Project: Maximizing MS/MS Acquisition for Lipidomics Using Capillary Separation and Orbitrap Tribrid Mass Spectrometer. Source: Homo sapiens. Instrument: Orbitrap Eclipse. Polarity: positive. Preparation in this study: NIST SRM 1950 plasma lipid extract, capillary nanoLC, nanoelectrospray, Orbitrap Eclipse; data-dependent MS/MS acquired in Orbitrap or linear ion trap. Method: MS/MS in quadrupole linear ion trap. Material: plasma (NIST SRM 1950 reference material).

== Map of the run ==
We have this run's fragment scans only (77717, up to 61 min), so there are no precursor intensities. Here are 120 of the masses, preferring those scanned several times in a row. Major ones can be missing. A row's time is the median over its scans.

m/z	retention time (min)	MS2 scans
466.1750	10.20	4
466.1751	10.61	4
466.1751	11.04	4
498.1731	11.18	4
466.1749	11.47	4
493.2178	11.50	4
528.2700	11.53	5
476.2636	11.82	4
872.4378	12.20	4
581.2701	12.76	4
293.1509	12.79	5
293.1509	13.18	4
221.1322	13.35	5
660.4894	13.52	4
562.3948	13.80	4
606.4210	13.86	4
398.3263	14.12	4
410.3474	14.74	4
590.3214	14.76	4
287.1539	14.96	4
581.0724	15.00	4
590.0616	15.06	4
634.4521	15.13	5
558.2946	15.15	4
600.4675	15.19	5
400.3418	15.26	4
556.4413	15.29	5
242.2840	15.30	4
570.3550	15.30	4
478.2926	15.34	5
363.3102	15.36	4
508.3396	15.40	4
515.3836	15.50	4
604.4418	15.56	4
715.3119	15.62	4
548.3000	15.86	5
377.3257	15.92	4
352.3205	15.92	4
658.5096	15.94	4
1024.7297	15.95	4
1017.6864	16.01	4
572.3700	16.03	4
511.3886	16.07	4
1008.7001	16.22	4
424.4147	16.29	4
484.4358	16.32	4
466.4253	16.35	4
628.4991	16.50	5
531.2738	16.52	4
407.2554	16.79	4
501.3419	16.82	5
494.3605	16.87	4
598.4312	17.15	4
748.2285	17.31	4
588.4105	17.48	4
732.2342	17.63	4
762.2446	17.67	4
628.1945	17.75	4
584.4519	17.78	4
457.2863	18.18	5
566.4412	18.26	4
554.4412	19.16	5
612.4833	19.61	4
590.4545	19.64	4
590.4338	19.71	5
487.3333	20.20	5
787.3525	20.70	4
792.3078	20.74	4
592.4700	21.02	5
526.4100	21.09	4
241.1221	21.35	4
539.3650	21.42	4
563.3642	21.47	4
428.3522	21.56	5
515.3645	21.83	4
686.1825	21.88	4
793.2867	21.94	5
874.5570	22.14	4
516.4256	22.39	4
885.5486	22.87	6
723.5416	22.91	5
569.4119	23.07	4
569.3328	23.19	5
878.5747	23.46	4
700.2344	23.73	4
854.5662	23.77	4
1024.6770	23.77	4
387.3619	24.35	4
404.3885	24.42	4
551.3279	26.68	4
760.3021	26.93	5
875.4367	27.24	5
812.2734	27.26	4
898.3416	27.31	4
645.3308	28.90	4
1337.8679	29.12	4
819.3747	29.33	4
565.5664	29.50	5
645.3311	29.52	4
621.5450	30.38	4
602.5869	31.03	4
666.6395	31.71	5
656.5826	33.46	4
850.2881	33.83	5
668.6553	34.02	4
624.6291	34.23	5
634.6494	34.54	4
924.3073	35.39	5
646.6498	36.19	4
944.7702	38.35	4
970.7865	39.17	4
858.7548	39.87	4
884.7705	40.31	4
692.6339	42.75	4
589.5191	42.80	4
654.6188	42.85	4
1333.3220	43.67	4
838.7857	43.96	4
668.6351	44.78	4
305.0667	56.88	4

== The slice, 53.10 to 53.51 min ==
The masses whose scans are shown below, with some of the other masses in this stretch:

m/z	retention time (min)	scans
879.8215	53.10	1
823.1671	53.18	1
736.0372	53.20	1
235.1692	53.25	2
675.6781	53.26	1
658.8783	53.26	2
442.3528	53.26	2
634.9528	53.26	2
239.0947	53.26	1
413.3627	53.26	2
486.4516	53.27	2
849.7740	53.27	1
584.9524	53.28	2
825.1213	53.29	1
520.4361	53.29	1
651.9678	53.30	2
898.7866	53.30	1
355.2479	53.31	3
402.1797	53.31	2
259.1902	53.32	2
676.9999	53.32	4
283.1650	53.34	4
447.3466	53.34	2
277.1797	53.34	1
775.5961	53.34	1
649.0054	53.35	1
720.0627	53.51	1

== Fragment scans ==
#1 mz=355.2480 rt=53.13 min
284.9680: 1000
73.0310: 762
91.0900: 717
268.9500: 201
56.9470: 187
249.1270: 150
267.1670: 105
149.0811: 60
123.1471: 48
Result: Best ion formula, uncertain: C20H35O5+. Another ion of the same compound would help confirm this. Much of the strong signal is not assigned to this ion.

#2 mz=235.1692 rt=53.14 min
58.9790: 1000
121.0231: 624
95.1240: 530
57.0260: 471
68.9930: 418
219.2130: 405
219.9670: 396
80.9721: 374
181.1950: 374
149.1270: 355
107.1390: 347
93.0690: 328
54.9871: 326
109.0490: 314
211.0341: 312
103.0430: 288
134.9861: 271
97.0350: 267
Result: Best ion formula, uncertain: C15H23O2+. Much of the strong signal is not assigned to this ion.

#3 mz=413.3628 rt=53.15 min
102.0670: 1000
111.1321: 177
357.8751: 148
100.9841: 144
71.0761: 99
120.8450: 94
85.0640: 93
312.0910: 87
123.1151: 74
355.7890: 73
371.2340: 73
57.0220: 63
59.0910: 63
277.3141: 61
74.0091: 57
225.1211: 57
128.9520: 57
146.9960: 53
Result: Best ion formula, uncertain: C25H49O4+. Confidence 0.54.
Fragment ions: 85.0640 = C5H9O+

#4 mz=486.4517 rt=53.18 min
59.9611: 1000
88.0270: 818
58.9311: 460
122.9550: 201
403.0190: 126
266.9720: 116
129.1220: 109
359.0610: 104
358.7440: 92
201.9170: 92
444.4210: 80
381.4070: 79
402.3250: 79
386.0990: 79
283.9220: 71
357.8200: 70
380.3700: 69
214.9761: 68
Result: Best ion formula, uncertain: C29H60NO4+. Much of the strong signal is not assigned to this ion.

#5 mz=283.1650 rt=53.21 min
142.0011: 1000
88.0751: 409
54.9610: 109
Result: Best ion formula, uncertain: C14H23N2O4+. This scan alone may not settle the call. Confidence 0.73.
Fragment ions: 142.0011 = C4H2N2O4+•; 88.0751 = C4H10NO+
Possible structures for C7H11NO2 [2M+H]+ (probability): 1-morpholin-4-ylprop-2-en-1-one, C=CC(=O)N1CCOCC1: 0.24; something else: 0.76

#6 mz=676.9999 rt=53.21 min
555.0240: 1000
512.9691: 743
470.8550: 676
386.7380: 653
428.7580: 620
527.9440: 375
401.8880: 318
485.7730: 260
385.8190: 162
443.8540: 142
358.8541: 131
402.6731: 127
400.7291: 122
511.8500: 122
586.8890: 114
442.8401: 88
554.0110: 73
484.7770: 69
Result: Reads as inorganic or metal-containing ion. Confidence 0.65.

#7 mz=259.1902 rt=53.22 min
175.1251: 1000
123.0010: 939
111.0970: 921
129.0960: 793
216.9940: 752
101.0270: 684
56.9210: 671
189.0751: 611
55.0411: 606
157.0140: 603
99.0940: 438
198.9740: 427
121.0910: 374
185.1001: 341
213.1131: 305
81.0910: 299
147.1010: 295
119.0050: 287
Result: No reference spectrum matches. Formula: undetermined.

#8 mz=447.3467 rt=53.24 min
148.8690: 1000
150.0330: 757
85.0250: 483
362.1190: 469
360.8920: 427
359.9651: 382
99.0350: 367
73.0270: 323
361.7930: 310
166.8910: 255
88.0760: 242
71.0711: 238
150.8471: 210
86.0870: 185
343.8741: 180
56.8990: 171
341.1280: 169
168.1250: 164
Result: Best ion formula, uncertain: C28H47O4+. This scan alone may not settle the call. Much of the strong signal is not assigned to this ion.

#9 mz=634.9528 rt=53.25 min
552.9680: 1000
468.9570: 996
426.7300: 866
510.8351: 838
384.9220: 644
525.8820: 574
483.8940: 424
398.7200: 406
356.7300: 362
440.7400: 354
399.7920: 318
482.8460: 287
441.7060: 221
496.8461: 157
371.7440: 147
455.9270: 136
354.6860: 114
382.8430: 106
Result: Reads as inorganic or metal-containing ion. Confidence 0.65.

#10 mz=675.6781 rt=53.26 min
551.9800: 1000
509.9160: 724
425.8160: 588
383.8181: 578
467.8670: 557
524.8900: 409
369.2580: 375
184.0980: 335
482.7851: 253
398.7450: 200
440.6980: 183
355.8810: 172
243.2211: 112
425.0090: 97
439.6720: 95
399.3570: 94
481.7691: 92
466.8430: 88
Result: Reads as inorganic or metal-containing ion. Confidence 0.65.

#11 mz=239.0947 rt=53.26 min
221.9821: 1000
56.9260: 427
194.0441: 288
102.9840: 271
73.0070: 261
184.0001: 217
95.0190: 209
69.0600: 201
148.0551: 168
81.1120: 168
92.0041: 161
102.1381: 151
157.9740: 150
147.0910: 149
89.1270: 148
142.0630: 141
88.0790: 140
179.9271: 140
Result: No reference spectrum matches. Formula: undetermined.

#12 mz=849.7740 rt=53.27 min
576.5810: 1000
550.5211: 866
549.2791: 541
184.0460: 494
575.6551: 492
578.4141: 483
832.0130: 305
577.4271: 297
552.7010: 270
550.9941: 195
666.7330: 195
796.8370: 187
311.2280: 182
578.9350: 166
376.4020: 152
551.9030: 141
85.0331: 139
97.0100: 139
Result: Best ion formula, uncertain: C53H102NO6+. What was isolated is the M+1 isotope of that ion.

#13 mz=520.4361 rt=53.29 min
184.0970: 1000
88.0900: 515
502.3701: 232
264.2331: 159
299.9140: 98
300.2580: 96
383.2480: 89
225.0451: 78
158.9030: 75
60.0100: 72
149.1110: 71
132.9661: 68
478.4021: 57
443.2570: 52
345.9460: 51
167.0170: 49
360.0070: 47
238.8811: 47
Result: Best ion formula, uncertain: C32H58NO4+. Confidence 0.58.
Fragment ions: 184.0970 = C9H14NO3+

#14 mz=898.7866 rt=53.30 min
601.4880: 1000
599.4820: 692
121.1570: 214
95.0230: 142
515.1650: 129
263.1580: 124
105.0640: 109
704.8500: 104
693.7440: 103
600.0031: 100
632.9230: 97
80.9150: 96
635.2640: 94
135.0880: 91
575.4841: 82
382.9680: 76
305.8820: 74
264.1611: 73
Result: Best ion formula, uncertain: C57H104NO6+. Much of the strong signal is not assigned to this ion.

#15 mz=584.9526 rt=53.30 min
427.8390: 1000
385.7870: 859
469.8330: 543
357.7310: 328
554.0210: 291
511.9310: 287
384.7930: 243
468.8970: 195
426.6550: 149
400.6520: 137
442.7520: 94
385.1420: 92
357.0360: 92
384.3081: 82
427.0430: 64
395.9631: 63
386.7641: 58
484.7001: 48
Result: Reads as inorganic or metal-containing ion. Confidence 0.65.

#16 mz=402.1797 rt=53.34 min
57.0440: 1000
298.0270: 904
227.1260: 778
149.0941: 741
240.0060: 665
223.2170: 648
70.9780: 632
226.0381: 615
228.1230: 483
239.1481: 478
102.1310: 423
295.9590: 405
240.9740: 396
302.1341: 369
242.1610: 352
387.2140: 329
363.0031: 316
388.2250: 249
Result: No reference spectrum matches. Formula: undetermined.

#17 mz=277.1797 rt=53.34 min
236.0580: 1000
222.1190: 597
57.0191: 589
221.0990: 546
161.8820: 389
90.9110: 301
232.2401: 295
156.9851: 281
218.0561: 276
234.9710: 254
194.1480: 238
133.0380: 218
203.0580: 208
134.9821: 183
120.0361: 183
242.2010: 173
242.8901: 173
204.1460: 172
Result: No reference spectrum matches. Formula: undetermined.

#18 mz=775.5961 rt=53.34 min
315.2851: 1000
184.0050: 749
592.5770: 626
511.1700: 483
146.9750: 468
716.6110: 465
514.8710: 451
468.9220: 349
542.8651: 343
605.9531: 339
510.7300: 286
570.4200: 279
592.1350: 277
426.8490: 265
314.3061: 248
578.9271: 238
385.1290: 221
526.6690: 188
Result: Best ion formula, uncertain: C42H84N2O8P+. Much of the strong signal is not assigned to this ion.

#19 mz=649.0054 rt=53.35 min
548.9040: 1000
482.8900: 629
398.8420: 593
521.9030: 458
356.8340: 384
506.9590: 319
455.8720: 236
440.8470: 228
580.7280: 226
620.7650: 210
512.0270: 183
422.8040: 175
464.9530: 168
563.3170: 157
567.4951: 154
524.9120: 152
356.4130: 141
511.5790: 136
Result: Reads as inorganic or metal-containing ion. Confidence 0.65.

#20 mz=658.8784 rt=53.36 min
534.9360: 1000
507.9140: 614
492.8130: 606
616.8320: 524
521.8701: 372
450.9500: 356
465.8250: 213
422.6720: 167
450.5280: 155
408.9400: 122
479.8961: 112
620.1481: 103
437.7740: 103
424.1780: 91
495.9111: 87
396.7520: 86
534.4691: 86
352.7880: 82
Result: Reads as inorganic or metal-containing ion. Confidence 0.65.

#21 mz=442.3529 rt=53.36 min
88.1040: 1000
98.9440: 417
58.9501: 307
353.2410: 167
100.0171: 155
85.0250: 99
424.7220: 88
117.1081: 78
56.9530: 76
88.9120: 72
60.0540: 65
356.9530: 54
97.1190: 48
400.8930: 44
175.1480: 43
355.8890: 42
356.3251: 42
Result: Best ion formula, uncertain: C25H48NO5+. This scan alone may not settle the call. Much of the strong signal is not assigned to this ion.

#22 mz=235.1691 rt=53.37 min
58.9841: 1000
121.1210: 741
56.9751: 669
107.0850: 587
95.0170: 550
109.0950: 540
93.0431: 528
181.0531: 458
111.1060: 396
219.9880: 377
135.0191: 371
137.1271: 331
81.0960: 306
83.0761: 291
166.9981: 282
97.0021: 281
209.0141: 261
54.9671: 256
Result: Best ion formula, uncertain: C15H23O2+. Much of the strong signal is not assigned to this ion.

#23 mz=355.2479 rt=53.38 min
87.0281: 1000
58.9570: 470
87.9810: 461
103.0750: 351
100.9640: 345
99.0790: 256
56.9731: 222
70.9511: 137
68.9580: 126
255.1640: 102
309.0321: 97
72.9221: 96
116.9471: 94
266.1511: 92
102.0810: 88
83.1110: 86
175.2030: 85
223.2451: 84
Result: Best ion formula, uncertain: C20H35O5+.

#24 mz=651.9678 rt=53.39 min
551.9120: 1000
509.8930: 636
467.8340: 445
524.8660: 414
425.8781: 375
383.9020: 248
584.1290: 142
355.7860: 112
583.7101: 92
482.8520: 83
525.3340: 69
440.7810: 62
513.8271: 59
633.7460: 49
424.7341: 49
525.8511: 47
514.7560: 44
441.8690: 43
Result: Reads as inorganic or metal-containing ion. Confidence 0.65.

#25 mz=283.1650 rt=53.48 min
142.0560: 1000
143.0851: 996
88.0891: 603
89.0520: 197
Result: Best ion formula, uncertain: C14H23N2O4+. This scan alone may not settle the call.

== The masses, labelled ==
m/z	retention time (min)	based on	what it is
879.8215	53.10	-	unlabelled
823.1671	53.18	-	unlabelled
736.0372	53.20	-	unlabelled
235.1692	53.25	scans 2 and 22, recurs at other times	tentatively C15H23O2+ (the spectrum may be mixed) (perhaps background, or a peak's tail)
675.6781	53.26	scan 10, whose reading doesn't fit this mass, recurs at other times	unlabelled (perhaps background, or a peak's tail)
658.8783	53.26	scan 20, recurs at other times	probably an inorganic or metal-containing ion (perhaps background, or a peak's tail)
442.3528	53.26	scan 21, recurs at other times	tentatively C25H48NO5+ (the spectrum may be mixed) (perhaps background, or a peak's tail)
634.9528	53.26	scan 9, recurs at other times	probably an inorganic or metal-containing ion (perhaps background, or a peak's tail)
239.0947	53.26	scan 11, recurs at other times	unlabelled (perhaps background, or a peak's tail)
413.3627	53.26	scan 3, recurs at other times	tentatively C25H49O4+ (perhaps background, or a peak's tail)
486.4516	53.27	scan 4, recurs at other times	tentatively C29H60NO4+ (the spectrum may be mixed) (perhaps background, or a peak's tail)
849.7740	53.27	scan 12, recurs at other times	perhaps an isotope peak of C53H102NO6+ (perhaps background, or a peak's tail)
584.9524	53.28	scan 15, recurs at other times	probably an inorganic or metal-containing ion (perhaps background, or a peak's tail)
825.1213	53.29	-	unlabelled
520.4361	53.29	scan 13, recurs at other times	tentatively C32H58NO4+ (perhaps background, or a peak's tail)
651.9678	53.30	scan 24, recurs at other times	probably an inorganic or metal-containing ion (perhaps background, or a peak's tail)
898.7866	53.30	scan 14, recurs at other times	tentatively C57H104NO6+ (the spectrum may be mixed) (perhaps background, or a peak's tail)
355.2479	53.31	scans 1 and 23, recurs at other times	tentatively C20H35O5+ (the spectrum may be mixed) (perhaps background, or a peak's tail)
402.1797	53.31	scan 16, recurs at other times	unlabelled (perhaps background, or a peak's tail)
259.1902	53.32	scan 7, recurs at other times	unlabelled (perhaps background, or a peak's tail)
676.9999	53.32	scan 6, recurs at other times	probably an inorganic or metal-containing ion (perhaps background, or a peak's tail)
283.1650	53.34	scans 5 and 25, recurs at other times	tentatively C14H23N2O4+ (perhaps background, or a peak's tail)
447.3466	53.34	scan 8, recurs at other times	tentatively C28H47O4+ (the spectrum may be mixed) (perhaps background, or a peak's tail)
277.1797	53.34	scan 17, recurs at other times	unlabelled (perhaps background, or a peak's tail)
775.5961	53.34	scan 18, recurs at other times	tentatively C42H84N2O8P+ (the spectrum may be mixed) (perhaps background, or a peak's tail)
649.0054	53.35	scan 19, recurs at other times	probably an inorganic or metal-containing ion (perhaps background, or a peak's tail)
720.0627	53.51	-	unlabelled